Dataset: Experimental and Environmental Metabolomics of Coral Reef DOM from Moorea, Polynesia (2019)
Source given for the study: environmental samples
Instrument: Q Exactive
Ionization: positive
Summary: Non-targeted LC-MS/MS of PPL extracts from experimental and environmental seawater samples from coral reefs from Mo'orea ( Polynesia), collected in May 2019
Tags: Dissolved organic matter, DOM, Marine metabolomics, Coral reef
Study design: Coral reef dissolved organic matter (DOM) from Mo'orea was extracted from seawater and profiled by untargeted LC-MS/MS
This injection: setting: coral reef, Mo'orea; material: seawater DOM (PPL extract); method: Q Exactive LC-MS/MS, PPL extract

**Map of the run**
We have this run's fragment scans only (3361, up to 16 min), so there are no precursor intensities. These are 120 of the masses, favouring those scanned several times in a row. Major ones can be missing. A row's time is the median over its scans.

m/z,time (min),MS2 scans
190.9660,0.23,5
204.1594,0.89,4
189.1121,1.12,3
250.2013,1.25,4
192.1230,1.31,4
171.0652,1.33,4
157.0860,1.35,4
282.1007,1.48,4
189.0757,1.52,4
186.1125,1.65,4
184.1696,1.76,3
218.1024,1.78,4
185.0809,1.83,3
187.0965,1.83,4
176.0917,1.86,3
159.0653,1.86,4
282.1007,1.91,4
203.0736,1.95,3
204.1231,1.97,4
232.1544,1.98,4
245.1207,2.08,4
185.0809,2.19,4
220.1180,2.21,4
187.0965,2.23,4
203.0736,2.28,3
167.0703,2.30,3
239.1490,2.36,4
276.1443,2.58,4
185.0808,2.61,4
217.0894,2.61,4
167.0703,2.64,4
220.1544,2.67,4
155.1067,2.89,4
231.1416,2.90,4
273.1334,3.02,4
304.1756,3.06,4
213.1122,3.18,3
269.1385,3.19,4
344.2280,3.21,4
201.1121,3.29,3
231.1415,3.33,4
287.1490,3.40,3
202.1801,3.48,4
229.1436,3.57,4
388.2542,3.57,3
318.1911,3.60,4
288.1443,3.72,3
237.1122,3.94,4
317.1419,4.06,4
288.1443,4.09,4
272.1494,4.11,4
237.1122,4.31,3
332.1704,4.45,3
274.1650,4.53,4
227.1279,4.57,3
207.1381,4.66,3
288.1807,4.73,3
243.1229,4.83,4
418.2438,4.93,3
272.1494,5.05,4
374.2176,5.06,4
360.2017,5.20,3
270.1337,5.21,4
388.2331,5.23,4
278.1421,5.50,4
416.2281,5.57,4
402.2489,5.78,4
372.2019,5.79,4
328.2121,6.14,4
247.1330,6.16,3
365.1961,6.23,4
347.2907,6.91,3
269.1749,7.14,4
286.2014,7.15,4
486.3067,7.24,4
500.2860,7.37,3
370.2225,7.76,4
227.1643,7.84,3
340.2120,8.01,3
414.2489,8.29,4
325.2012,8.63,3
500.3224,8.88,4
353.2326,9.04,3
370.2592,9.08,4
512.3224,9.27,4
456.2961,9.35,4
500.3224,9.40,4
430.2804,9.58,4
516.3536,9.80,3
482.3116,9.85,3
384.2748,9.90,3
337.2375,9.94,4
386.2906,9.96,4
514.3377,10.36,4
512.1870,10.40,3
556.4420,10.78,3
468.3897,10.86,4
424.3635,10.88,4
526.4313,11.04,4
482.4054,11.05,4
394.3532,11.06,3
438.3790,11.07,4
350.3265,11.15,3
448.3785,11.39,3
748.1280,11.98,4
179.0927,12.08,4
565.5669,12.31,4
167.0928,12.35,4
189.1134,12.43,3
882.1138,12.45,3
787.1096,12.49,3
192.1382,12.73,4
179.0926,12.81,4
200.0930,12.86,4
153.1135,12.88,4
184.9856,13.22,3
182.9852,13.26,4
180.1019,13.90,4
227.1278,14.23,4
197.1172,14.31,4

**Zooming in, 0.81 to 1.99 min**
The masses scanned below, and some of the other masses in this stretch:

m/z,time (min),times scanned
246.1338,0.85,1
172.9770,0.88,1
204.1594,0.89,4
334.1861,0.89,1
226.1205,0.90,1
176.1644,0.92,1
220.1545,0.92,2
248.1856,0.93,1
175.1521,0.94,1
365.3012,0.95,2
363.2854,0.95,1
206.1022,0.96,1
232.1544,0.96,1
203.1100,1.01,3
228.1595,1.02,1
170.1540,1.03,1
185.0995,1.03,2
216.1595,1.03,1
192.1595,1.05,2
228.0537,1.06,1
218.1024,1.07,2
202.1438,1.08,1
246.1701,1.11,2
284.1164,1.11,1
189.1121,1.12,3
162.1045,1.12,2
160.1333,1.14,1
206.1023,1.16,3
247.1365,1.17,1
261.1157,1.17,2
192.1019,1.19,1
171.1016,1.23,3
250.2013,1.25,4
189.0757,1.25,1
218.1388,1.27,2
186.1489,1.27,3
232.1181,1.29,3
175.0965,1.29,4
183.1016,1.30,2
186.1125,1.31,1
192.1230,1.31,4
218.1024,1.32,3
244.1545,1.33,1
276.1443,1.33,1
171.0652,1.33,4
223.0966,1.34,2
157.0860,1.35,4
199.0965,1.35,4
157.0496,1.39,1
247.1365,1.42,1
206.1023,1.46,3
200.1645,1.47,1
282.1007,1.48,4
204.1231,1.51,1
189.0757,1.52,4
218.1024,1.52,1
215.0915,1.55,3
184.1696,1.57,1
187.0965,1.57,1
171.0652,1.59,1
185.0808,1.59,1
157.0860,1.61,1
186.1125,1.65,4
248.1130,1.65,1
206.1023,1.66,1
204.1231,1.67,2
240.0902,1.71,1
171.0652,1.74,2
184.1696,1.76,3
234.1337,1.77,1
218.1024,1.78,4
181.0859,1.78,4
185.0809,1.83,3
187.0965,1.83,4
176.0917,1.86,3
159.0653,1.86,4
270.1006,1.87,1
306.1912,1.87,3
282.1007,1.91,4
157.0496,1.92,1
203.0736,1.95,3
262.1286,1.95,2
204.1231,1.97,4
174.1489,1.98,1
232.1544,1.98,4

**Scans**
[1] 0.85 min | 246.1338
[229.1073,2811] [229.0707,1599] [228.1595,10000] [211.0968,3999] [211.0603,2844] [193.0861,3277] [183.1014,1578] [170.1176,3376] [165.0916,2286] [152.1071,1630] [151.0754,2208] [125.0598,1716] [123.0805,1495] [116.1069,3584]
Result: The ion is C11H20NO5+. (p = 0.98).
Peak formulas, by exact mass:
  151.0754 C9H11O2+
  152.1071 C9H14NO+ (loss of C2H6O4)
  170.1176 C9H16NO2+ (loss of C2H4O3)
  183.1014 C10H15O3+ (loss of CH5NO2)
  193.0861 C11H13O3+ (loss of 2 H2O + NH3)
  211.0968 C11H15O4+ (loss of H2O + NH3)
  229.1073 C11H17O5+ (loss of NH3)

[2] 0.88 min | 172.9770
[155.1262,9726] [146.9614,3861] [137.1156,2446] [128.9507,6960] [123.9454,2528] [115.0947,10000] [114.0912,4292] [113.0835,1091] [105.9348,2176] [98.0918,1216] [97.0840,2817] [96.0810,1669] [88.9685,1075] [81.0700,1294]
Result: Reads as iron adduct ion (FeC4H7NO3+). (p = 0.92)

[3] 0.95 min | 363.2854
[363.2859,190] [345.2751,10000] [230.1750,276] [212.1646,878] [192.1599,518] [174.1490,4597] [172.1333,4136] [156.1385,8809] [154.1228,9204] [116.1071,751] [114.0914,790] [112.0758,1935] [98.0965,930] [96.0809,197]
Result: C18H39N2O5+; most likely C18H38N2O5 as [M+H]+. No structure assigned. (p = 0.85).
Peak formulas, by exact mass:
  98.0965 C6H12N+
  112.0758 C6H10NO+
  114.0914 C6H12NO+
  116.1071 C6H14NO+
  154.1228 C9H16NO+
  156.1385 C9H18NO+
  172.1333 C9H18NO2+
  174.1490 C9H20NO2+
  192.1599 C9H22NO3+
  345.2751 C18H37N2O4+ (loss of H2O)
  363.2859 C18H39N2O5+ precursor

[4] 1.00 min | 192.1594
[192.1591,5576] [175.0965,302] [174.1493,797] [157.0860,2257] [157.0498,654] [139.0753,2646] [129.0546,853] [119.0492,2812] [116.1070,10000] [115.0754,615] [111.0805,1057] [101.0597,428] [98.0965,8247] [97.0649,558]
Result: C9H22NO3+; most likely C9H21NO3 as [M+H]+. No structure assigned. (p = 0.91).
Peak formulas, by exact mass:
  97.0649 C6H9O+
  98.0965 C6H12N+
  101.0597 C5H9O2+
  111.0805 C7H11O+
  115.0754 C6H11O2+
  116.1070 C6H14NO+ (loss of C3H8O2)
  174.1493 C9H20NO2+ (loss of H2O)
  192.1591 C9H22NO3+ precursor

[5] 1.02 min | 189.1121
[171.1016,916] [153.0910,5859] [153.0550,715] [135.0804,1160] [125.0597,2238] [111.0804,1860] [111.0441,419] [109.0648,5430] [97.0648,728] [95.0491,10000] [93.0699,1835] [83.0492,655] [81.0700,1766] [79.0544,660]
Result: C9H17O4+; most likely C9H16O4 as [M+H]+. No structure assigned. (p = 0.88).
Peak formulas, by exact mass:
  79.0544 C6H7+
  81.0700 C6H9+
  83.0492 C5H7O+
  93.0699 C7H9+
  95.0491 C6H7O+
  97.0648 C6H9O+ (loss of C3H8O3)
  109.0648 C7H9O+
  111.0441 C6H7O2+
  111.0804 C7H11O+ (loss of C2H6O3)
  171.1016 C9H15O3+ (loss of H2O)

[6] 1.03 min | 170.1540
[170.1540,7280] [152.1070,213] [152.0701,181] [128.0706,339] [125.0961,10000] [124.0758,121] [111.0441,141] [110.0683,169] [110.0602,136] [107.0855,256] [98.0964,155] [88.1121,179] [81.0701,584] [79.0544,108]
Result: The ion is C10H20NO+. (p = 1.00).
Peak formulas, by exact mass:
  81.0701 C6H9+ (loss of C4H11NO)
  170.1540 C10H20NO+ precursor

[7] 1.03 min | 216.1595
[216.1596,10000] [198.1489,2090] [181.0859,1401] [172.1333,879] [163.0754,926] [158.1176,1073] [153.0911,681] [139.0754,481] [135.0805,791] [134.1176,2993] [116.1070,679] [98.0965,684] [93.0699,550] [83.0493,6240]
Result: The ion is C11H22NO3+. (p = 1.00).
Peak formulas, by exact mass:
  83.0493 C5H7O+
  93.0699 C7H9+
  98.0965 C6H12N+
  116.1070 C6H14NO+
  134.1176 C6H16NO2+ (loss of C5H6O)
  158.1176 C8H16NO2+ (loss of C3H6O)
  172.1333 C9H18NO2+ (loss of C2H4O)
  198.1489 C11H20NO2+ (loss of H2O)
  216.1596 C11H22NO3+ precursor

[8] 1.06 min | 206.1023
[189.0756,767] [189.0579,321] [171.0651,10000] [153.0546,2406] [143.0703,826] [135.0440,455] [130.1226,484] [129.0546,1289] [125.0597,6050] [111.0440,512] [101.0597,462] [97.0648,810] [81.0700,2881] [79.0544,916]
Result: C8H16NO5+; most likely C8H12O5 as [M+NH4]+. No structure assigned. (p = 0.99).
Peak formulas, by exact mass:
  79.0544 C6H7+
  81.0700 C6H9+
  97.0648 C6H9O+
  101.0597 C5H9O2+
  111.0440 C6H7O2+
  129.0546 C6H9O3+ (loss of C2H7NO2)
  135.0440 C8H7O2+
  143.0703 C7H11O3+ (loss of CH5NO2)
  153.0546 C8H9O3+ (loss of 2 H2O + NH3)
  171.0651 C8H11O4+ (loss of H2O + NH3)
  189.0756 C8H13O5+ (loss of NH3)

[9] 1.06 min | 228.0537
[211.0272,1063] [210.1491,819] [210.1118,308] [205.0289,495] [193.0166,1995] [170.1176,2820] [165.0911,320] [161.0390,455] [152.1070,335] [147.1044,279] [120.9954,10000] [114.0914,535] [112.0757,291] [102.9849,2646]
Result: C6H14NO6S+; most likely C6H10O6S as [M+NH4]+. No structure assigned. (p = 0.99).
Peak formulas, by exact mass:
  102.9849 C3H3O2S+
  120.9954 C3H5O3S+
  193.0166 C6H9O5S+ (loss of H2O + NH3)
  211.0272 C6H11O6S+ (loss of NH3)

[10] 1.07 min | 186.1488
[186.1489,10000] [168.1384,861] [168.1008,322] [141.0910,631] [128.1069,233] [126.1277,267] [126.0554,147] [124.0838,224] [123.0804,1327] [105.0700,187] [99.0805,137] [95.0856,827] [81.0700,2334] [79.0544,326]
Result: The ion is C10H20NO2+. (p = 1.00).
Peak formulas, by exact mass:
  79.0544 C6H7+
  81.0700 C6H9+
  95.0856 C7H11+ (loss of C3H9NO2)
  99.0805 C6H11O+ (loss of C4H9NO)
  105.0700 C8H9+
  126.1277 C8H16N+ (loss of C2H4O2)
  128.1069 C7H14NO+ (loss of C3H6O)
  141.0910 C8H13O2+ (loss of C2H7N)
  168.1384 C10H18NO+ (loss of H2O)
  186.1489 C10H20NO2+ precursor

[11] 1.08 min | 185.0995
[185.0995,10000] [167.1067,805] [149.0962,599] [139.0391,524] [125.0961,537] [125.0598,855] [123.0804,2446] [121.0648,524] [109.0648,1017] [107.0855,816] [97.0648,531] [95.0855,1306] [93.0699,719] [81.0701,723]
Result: The ion is C10H17OS+. (p = 1.00).
Peak formulas, by exact mass:
  81.0701 C6H9+
  93.0699 C7H9+ (loss of C3H8OS)
  95.0855 C7H11+ (loss of C3H6OS)
  97.0648 C6H9O+ (loss of C4H8S)
  107.0855 C8H11+ (loss of C2H6OS)
  109.0648 C7H9O+ (loss of C3H8S)
  185.0995 C10H17OS+ precursor

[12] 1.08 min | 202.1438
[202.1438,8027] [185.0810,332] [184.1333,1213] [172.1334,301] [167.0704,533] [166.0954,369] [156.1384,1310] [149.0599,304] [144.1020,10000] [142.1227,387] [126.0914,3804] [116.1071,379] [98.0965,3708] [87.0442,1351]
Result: C10H20NO3+; most likely C10H19NO3 as [M+H]+. No structure assigned. (p = 0.94).
Peak formulas, by exact mass:
  87.0442 C4H7O2+
  98.0965 C6H12N+
  126.0914 C7H12NO+ (loss of C3H8O2)
  144.1020 C7H14NO2+ (loss of C3H6O)
  156.1384 C9H18NO+ (loss of CH2O2)
  184.1333 C10H18NO2+ (loss of H2O)
  202.1438 C10H20NO3+ precursor
Possible structures for C10H19NO3 [M+H]+ (probability):
  CC(=O)CC(C)NC(C(=O)O)C(C)C, p=0.16
  none of these, p=0.84

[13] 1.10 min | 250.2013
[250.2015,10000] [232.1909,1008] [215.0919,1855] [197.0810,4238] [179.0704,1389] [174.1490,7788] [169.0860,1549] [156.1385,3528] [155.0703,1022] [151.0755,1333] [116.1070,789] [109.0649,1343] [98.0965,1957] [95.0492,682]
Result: C12H28NO4+; most likely C12H27NO4 as [M+H]+. No structure assigned. (p = 0.92).
Peak formulas, by exact mass:
  95.0492 C6H7O+
  98.0965 C6H12N+
  109.0649 C7H9O+
  116.1070 C6H14NO+
  156.1385 C9H18NO+
  174.1490 C9H20NO2+ (loss of C3H8O2)
  232.1909 C12H26NO3+ (loss of H2O)
  250.2015 C12H28NO4+ precursor

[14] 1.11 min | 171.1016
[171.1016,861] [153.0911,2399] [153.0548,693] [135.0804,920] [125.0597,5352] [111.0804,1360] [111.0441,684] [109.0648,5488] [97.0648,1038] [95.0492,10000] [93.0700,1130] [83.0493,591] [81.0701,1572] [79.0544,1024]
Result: The ion is C9H15O3+. (p = 1.00).
Peak formulas, by exact mass:
  79.0544 C6H7+ (loss of C3H8O3)
  81.0701 C6H9+ (loss of C3H6O3)
  83.0493 C5H7O+ (loss of C4H8O2)
  93.0700 C7H9+ (loss of C2H6O3)
  95.0492 C6H7O+ (loss of C3H8O2)
  97.0648 C6H9O+ (loss of C3H6O2)
  109.0648 C7H9O+ (loss of C2H6O2)
  111.0441 C6H7O2+ (loss of C3H8O)
  111.0804 C7H11O+ (loss of C2H4O2)
  171.1016 C9H15O3+ precursor
Possible structures for C9H14O3 [M+H]+ (probability):
  nonane-2,5,8-trione, CC(=O)CCC(=O)CCC(C)=O, p=0.11
  none of these, p=0.89

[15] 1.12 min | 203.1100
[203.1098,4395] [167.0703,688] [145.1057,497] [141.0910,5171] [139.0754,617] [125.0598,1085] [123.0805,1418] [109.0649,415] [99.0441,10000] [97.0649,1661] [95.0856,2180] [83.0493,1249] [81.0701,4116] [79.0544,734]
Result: The ion is C10H19O2S+. (p = 0.91).
Peak formulas, by exact mass:
  79.0544 C6H7+
  81.0701 C6H9+
  83.0493 C5H7O+
  95.0856 C7H11+
  97.0649 C6H9O+
  99.0441 C5H7O2+
  109.0649 C7H9O+
  141.0910 C8H13O2+ (loss of C2H6S)
  203.1098 C10H19O2S+ precursor

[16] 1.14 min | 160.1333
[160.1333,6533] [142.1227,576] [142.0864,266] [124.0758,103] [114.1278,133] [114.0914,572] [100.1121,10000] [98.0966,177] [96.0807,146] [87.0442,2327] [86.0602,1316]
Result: The ion is C8H18NO2+. (p = 1.00).
Peak formulas, by exact mass:
  86.0602 C4H8NO+ (loss of C4H10O)
  87.0442 C4H7O2+ (loss of C4H11N)
  100.1121 C6H14N+ (loss of C2H4O2)
  114.0914 C6H12NO+ (loss of C2H6O)
  142.1227 C8H16NO+ (loss of H2O)
  160.1333 C8H18NO2+ precursor

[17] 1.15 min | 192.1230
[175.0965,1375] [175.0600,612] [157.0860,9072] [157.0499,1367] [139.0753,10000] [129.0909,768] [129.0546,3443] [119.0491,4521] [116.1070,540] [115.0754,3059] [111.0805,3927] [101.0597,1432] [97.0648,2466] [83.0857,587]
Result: The ion is C8H18NO4+. (p = 1.00).
Peak formulas, by exact mass:
  83.0857 C6H11+
  97.0648 C6H9O+
  101.0597 C5H9O2+ (loss of C3H9NO2)
  111.0805 C7H11O+
  115.0754 C6H11O2+ (loss of C2H7NO2)
  129.0546 C6H9O3+
  129.0909 C7H13O2+ (loss of CH5NO2)
  157.0860 C8H13O3+ (loss of H2O + NH3)
  175.0965 C8H15O4+ (loss of NH3)

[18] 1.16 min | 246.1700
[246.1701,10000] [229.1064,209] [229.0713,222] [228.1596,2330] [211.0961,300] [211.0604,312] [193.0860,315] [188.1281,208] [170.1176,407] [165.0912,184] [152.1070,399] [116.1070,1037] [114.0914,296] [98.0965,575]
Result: The ion is C12H24NO4+. (p = 0.99).
Peak formulas, by exact mass:
  98.0965 C6H12N+
  114.0914 C6H12NO+
  116.1070 C6H14NO+
  152.1070 C9H14NO+
  170.1176 C9H16NO2+ (loss of C3H8O2)
  188.1281 C9H18NO3+ (loss of C3H6O)
  228.1596 C12H22NO3+ (loss of H2O)
  246.1701 C12H24NO4+ precursor

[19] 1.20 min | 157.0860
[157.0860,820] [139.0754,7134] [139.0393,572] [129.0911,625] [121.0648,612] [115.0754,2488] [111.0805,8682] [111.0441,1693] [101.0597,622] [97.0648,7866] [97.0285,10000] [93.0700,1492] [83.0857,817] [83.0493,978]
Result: The ion is C8H13O3+. (p = 1.00).
Peak formulas, by exact mass:
  83.0493 C5H7O+ (loss of C3H6O2)
  83.0857 C6H11+ (loss of C2H2O3)
  93.0700 C7H9+ (loss of CH2O2 + H2O)
  97.0285 C5H5O2+ (loss of C3H8O)
  97.0648 C6H9O+ (loss of C2H4O2)
  101.0597 C5H9O2+ (loss of C3H4O)
  111.0441 C6H7O2+ (loss of C2H6O)
  111.0805 C7H11O+ (loss of CH2O2)
  115.0754 C6H11O2+ (loss of C2H2O)
  129.0911 C7H13O2+ (loss of CO)
  157.0860 C8H13O3+ precursor

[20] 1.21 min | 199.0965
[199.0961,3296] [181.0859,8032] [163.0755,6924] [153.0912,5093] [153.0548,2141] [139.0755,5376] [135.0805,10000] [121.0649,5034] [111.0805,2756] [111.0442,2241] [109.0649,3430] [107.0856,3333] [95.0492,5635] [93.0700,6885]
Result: The ion is C10H15O4+. (p = 1.00).
Peak formulas, by exact mass:
  93.0700 C7H9+
  95.0492 C6H7O+
  107.0856 C8H11+ (loss of C2H4O4)
  109.0649 C7H9O+ (loss of C3H6O3)
  111.0442 C6H7O2+ (loss of C4H8O2)
  111.0805 C7H11O+ (loss of C3H4O3)
  153.0548 C8H9O3+ (loss of C2H6O)
  163.0755 C10H11O2+ (loss of 2 H2O)
  181.0859 C10H13O3+ (loss of H2O)
  199.0961 C10H15O4+ precursor

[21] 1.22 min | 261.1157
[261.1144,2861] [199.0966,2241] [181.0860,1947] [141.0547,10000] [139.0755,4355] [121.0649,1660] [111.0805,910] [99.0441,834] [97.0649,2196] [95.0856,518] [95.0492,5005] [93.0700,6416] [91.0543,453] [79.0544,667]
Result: The ion is best explained as C12H21O4S+.
Peak formulas, by exact mass:
  79.0544 C6H7+
  91.0543 C7H7+
  93.0700 C7H9+
  95.0492 C6H7O+
  95.0856 C7H11+
  97.0649 C6H9O+
  99.0441 C5H7O2+
  111.0805 C7H11O+
  141.0547 C7H9O3+
  181.0860 C10H13O3+
  199.0966 C10H15O4+ (loss of C2H6S)
  261.1144 C12H21O4S+ precursor

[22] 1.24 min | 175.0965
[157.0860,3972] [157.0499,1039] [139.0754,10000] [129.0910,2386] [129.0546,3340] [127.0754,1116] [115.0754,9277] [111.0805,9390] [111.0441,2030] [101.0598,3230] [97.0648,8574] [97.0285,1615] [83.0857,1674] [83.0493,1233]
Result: C8H15O4+; most likely C8H14O4 as [M+H]+. No structure assigned. (p = 0.91).
Peak formulas, by exact mass:
  83.0493 C5H7O+ (loss of C3H8O3)
  83.0857 C6H11+ (loss of C2H4O4)
  97.0285 C5H5O2+
  97.0648 C6H9O+ (loss of C2H6O3)
  101.0598 C5H9O2+ (loss of C3H6O2)
  111.0441 C6H7O2+
  111.0805 C7H11O+ (loss of CH2O2 + H2O)
  115.0754 C6H11O2+ (loss of C2H4O2)
  129.0546 C6H9O3+ (loss of C2H6O)
  129.0910 C7H13O2+ (loss of CH2O2)
  157.0860 C8H13O3+ (loss of H2O)

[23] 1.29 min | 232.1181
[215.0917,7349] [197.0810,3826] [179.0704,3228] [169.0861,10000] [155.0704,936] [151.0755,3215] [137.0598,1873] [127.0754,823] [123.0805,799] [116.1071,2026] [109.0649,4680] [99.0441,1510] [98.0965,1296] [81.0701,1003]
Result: The ion is C10H18NO5+. (p = 1.00).
Peak formulas, by exact mass:
  81.0701 C6H9+
  99.0441 C5H7O2+
  109.0649 C7H9O+
  137.0598 C8H9O2+
  151.0755 C9H11O2+
  155.0704 C8H11O3+ (loss of C2H7NO2)
  169.0861 C9H13O3+ (loss of CH5NO2)
  179.0704 C10H11O3+ (loss of 2 H2O + NH3)
  197.0810 C10H13O4+ (loss of H2O + NH3)
  215.0917 C10H15O5+ (loss of NH3)

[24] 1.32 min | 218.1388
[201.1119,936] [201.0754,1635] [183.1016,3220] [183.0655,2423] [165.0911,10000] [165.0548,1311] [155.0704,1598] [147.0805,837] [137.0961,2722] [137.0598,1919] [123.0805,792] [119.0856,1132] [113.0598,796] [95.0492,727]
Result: C10H20NO4+; most likely C10H16O4 as [M+NH4]+. No structure assigned. (p = 0.99).
Peak formulas, by exact mass:
  95.0492 C6H7O+
  113.0598 C6H9O2+
  119.0856 C9H11+
  137.0598 C8H9O2+
  147.0805 C10H11O+
  155.0704 C8H11O3+
  183.1016 C10H15O3+ (loss of H2O + NH3)
  201.1119 C10H17O4+ (loss of NH3)

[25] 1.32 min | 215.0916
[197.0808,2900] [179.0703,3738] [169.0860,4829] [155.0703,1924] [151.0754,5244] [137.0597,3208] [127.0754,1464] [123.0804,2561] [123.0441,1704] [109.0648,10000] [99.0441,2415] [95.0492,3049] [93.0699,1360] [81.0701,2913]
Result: The ion is C10H15O5+. (p = 1.00).
Peak formulas, by exact mass:
  81.0701 C6H9+
  93.0699 C7H9+
  95.0492 C6H7O+
  99.0441 C5H7O2+
  109.0648 C7H9O+
  123.0441 C7H7O2+ (loss of C3H8O3)
  137.0597 C8H9O2+ (loss of C2H6O3)
  151.0754 C9H11O2+ (loss of CH2O2 + H2O)
  155.0703 C8H11O3+ (loss of C2H4O2)
  169.0860 C9H13O3+ (loss of CH2O2)
  179.0703 C10H11O3+ (loss of 2 H2O)
  197.0808 C10H13O4+ (loss of H2O)

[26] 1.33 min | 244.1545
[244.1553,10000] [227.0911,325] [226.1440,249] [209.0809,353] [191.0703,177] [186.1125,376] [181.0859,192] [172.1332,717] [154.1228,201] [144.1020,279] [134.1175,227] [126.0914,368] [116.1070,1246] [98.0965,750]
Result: The ion is C12H22NO4+. (p = 0.99).
Peak formulas, by exact mass:
  98.0965 C6H12N+
  116.1070 C6H14NO+
  126.0914 C7H12NO+
  134.1175 C6H16NO2+
  144.1020 C7H14NO2+
  154.1228 C9H16NO+ (loss of C3H6O3)
  172.1332 C9H18NO2+ (loss of C3H4O2)
  181.0859 C10H13O3+
  186.1125 C9H16NO3+ (loss of C3H6O)
  226.1440 C12H20NO3+ (loss of H2O)
  244.1553 C12H22NO4+ precursor

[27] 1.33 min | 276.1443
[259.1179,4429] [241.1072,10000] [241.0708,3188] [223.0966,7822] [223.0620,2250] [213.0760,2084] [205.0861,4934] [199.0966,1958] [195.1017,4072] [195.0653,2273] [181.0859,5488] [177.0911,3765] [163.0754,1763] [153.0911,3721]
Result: The ion is C12H22NO6+. (p = 1.00).
Peak formulas, by exact mass:
  163.0754 C10H11O2+
  177.0911 C11H13O2+
  181.0859 C10H13O3+
  195.0653 C10H11O4+
  195.1017 C11H15O3+
  199.0966 C10H15O4+ (loss of C2H7NO2)
  205.0861 C12H13O3+
  213.0760 C10H13O5+
  223.0966 C12H15O4+ (loss of 2 H2O + NH3)
  241.1072 C12H17O5+ (loss of H2O + NH3)
  259.1179 C12H19O6+ (loss of NH3)

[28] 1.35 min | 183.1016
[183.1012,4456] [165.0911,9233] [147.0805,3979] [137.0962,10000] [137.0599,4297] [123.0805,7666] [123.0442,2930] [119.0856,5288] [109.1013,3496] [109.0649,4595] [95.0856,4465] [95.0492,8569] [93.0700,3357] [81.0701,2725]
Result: The ion is C10H15O3+. (p = 1.00).
Peak formulas, by exact mass:
  81.0701 C6H9+
  93.0700 C7H9+ (loss of C3H6O3)
  95.0492 C6H7O+ (loss of C4H8O2)
  95.0856 C7H11+ (loss of C3H4O3)
  109.0649 C7H9O+ (loss of C3H6O2)
  109.1013 C8H13+ (loss of C2H2O3)
  119.0856 C9H11+ (loss of CH2O2 + H2O)
  123.0442 C7H7O2+ (loss of C3H8O)
  137.0599 C8H9O2+ (loss of C2H6O)
  147.0805 C10H11O+ (loss of 2 H2O)
  183.1012 C10H15O3+ precursor

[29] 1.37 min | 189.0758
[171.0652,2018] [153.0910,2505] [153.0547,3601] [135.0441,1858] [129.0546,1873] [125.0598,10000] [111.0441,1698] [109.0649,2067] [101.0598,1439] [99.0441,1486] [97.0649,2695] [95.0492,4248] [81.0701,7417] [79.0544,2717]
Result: C8H13O5+; most likely C8H12O5 as [M+H]+. No structure assigned. (p = 0.72).
Peak formulas, by exact mass:
  79.0544 C6H7+
  81.0701 C6H9+
  95.0492 C6H7O+ (loss of C2H6O4)
  97.0649 C6H9O+ (loss of C2H4O4)
  99.0441 C5H7O2+ (loss of C3H6O3)
  101.0598 C5H9O2+ (loss of C3H4O3)
  109.0649 C7H9O+ (loss of CH4O4)
  111.0441 C6H7O2+ (loss of C2H6O3)
  129.0546 C6H9O3+ (loss of C2H4O2)
  135.0441 C8H7O2+ (loss of 3 H2O)
  153.0547 C8H9O3+ (loss of 2 H2O)
  171.0652 C8H11O4+ (loss of H2O)

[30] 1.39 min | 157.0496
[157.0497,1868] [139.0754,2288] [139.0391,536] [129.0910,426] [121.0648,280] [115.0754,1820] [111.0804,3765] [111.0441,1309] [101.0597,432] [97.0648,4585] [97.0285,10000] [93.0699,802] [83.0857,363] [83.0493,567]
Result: C7H9O4+; most likely C7H8O4 as [M+H]+. No structure assigned. (p = 0.85).
Peak formulas, by exact mass:
  83.0493 C5H7O+ (loss of C2H2O3)
  97.0285 C5H5O2+ (loss of C2H4O2)
  101.0597 C5H9O2+ (loss of C2O2)
  111.0441 C6H7O2+ (loss of CH2O2)
  139.0391 C7H7O3+ (loss of H2O)
  157.0497 C7H9O4+ precursor

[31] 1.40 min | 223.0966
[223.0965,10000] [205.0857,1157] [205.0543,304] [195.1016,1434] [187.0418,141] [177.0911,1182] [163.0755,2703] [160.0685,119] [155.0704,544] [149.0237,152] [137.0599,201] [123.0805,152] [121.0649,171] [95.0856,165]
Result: The ion is C12H15O4+. (p = 1.00).
Peak formulas, by exact mass:
  95.0856 C7H11+
  137.0599 C8H9O2+ (loss of C4H6O2)
  149.0237 C8H5O3+ (loss of C4H10O)
  155.0704 C8H11O3+ (loss of C4H4O)
  163.0755 C10H11O2+ (loss of C2H4O2)
  177.0911 C11H13O2+ (loss of CH2O2)
  195.1016 C11H15O3+ (loss of CO)
  205.0857 C12H13O3+ (loss of H2O)
  223.0965 C12H15O4+ precursor

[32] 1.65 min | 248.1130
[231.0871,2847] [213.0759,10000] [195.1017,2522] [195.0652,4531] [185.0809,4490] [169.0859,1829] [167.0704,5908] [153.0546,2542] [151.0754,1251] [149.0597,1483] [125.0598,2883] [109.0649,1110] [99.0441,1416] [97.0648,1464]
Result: C10H18NO6+; most likely C10H14O6 as [M+NH4]+. No structure assigned. (p = 0.97).
Peak formulas, by exact mass:
  97.0648 C6H9O+
  99.0441 C5H7O2+
  109.0649 C7H9O+
  149.0597 C9H9O2+
  151.0754 C9H11O2+
  153.0546 C8H9O3+
  167.0704 C9H11O3+
  169.0859 C9H13O3+ (loss of CH5NO3)
  185.0809 C9H13O4+ (loss of CH5NO2)
  195.0652 C10H11O4+ (loss of 2 H2O + NH3)
  213.0759 C10H13O5+ (loss of H2O + NH3)
  231.0871 C10H15O6+ (loss of NH3)

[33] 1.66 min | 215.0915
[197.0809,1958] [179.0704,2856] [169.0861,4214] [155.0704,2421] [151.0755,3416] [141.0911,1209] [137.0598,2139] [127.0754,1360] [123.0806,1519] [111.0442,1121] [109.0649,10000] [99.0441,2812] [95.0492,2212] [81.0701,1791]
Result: The ion is C10H15O5+. (p = 1.00).
Peak formulas, by exact mass:
  81.0701 C6H9+
  95.0492 C6H7O+
  99.0441 C5H7O2+
  109.0649 C7H9O+
  111.0442 C6H7O2+
  137.0598 C8H9O2+ (loss of C2H6O3)
  141.0911 C8H13O2+ (loss of C2H2O3)
  151.0755 C9H11O2+ (loss of CH2O2 + H2O)
  155.0704 C8H11O3+ (loss of C2H4O2)
  169.0861 C9H13O3+ (loss of CH2O2)
  179.0704 C10H11O3+ (loss of 2 H2O)
  197.0809 C10H13O4+ (loss of H2O)

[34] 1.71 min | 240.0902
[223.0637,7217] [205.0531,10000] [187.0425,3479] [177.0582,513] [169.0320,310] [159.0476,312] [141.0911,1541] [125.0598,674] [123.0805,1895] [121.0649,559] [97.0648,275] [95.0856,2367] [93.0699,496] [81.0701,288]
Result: C8H18NO5S+; most likely C8H14O5S as [M+NH4]+. No structure assigned. (p = 0.99).
Peak formulas, by exact mass:
  93.0699 C7H9+
  95.0856 C7H11+
  141.0911 C8H13O2+
  177.0582 C7H13O3S+ (loss of CH5NO2)
  187.0425 C8H11O3S+ (loss of 2 H2O + NH3)
  205.0531 C8H13O4S+ (loss of H2O + NH3)
  223.0637 C8H15O5S+ (loss of NH3)

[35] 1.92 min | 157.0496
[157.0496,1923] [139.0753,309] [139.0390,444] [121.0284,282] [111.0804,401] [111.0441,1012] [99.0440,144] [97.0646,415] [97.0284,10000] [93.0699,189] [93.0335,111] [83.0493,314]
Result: The ion is C7H9O4+. (p = 1.00).
Peak formulas, by exact mass:
  97.0284 C5H5O2+ (loss of C2H4O2)
  111.0441 C6H7O2+ (loss of CH2O2)
  139.0390 C7H7O3+ (loss of H2O)
  157.0496 C7H9O4+ precursor

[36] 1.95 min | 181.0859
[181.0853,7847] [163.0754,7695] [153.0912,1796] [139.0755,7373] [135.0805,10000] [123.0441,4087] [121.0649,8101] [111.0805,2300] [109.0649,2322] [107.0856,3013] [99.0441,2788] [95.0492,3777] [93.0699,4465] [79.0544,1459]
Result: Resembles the [M+H]+ spectrum of a known compound (C=CCc1cc(OC)c(O)cc1C, m/z 179.1067); the precursor differs by +O -CH2. 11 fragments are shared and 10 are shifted. Likely C10H12O3, observed as [M+H]+. Treat the relationship as a lead only.
Peak formulas, by exact mass:
  93.0699 C7H9+ (loss of C3H4O3)
  95.0492 C6H7O+ (loss of C4H6O2)
  107.0856 C8H11+ (loss of C2H2O3)
  109.0649 C7H9O+ (loss of C3H4O2)
  111.0805 C7H11O+ (loss of C3H2O2)
  123.0441 C7H7O2+ (loss of C3H6O)
  163.0754 C10H11O2+ (loss of H2O)
  181.0853 C10H13O3+ precursor

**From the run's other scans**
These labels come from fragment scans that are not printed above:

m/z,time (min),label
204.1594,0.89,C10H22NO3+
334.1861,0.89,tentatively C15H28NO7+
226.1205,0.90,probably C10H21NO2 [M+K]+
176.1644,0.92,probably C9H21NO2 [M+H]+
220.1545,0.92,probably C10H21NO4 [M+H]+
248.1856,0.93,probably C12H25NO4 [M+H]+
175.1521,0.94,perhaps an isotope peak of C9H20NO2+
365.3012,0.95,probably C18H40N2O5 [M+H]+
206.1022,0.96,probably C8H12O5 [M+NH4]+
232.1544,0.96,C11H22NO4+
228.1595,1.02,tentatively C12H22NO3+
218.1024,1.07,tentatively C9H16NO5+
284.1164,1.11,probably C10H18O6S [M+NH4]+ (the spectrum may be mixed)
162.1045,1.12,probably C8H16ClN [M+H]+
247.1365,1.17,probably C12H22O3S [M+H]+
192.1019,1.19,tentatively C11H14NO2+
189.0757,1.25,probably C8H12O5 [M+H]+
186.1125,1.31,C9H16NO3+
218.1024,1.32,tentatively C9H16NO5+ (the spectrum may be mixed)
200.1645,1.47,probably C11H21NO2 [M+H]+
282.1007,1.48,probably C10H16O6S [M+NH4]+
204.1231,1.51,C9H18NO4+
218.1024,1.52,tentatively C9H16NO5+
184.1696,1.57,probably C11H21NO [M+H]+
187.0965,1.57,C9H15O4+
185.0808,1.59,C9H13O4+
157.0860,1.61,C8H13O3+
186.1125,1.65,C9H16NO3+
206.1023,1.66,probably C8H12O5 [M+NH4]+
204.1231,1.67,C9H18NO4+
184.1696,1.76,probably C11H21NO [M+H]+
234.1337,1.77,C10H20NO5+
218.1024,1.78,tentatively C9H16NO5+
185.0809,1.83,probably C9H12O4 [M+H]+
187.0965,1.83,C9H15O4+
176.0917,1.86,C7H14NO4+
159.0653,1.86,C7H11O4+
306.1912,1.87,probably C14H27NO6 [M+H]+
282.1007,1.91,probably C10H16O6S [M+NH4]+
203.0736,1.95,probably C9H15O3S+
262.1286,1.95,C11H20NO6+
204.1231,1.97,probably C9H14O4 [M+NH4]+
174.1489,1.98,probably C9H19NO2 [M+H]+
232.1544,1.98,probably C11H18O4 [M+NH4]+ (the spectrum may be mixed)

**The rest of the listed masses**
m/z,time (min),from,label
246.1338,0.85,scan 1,C11H20NO5+
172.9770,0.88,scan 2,probably an iron adduct ion
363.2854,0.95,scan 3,probably C18H38N2O5 [M+H]+
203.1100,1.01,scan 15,C10H19O2S+
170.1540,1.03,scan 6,C10H20NO+
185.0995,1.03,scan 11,C10H17OS+
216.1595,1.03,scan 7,C11H22NO3+
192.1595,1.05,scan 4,probably C9H21NO3 [M+H]+
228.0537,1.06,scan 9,probably C6H10O6S [M+NH4]+
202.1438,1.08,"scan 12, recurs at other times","probably C10H19NO3 [M+H]+ (perhaps background, or a peak's tail)"
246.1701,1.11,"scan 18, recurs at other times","C12H24NO4+ (perhaps background, or a peak's tail)"
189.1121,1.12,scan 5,probably C9H16O4 [M+H]+
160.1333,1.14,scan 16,C8H18NO2+
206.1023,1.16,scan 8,probably C8H12O5 [M+NH4]+
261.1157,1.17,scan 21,C12H21O4S+
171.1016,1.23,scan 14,C9H15O3+
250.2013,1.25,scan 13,probably C12H27NO4 [M+H]+
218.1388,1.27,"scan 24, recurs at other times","probably C10H16O4 [M+NH4]+ (perhaps background, or a peak's tail)"
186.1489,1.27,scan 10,C10H20NO2+
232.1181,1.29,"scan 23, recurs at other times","C10H18NO5+ (perhaps background, or a peak's tail)"
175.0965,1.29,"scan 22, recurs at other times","probably C8H14O4 [M+H]+ (perhaps background, or a peak's tail)"
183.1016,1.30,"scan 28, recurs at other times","C10H15O3+ (perhaps background, or a peak's tail)"
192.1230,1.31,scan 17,C8H18NO4+
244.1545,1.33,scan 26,C12H22NO4+
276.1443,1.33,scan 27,C12H22NO6+
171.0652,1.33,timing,probably [M+H-H2O]+ of the molecule that gives 189.0757 (C8H12O5)
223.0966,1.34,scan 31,C12H15O4+
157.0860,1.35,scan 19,C8H13O3+
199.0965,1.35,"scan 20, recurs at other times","C10H15O4+ (perhaps background, or a peak's tail)"
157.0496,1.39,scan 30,probably C7H8O4 [M+H]+
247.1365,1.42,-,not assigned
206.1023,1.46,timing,probably [M+NH4]+ of the molecule that gives 189.0757 (C8H12O5)
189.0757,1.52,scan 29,probably C8H12O5 [M+H]+
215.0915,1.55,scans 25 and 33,C10H15O5+
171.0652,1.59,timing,probably [M+H-H2O]+ of the molecule that gives 189.0757 (C8H12O5)
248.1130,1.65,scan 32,probably C10H14O6 [M+NH4]+
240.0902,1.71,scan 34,probably C8H14O5S [M+NH4]+
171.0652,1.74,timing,probably [M+H-H2O]+ of the molecule that gives 206.1023 (C8H12O5)
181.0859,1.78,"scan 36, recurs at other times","probably C10H12O3 [M+H]+ (perhaps background, or a peak's tail)"
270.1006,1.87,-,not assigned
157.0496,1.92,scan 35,C7H9O4+

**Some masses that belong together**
- At 1.25 min, 2 masses probably come from one molecule, C8H12O5: 189.0757 [M+H]+ and 171.0652 [M+H-H2O]+.
- At 1.52 min, 3 masses probably come from one molecule, C8H12O5: 189.0757 [M+H]+, 206.1023 [M+NH4]+ and 171.0652 [M+H-H2O]+.
- At 1.66 min, 2 masses probably come from one molecule, C8H12O5: 206.1023 [M+NH4]+ and 171.0652 [M+H-H2O]+.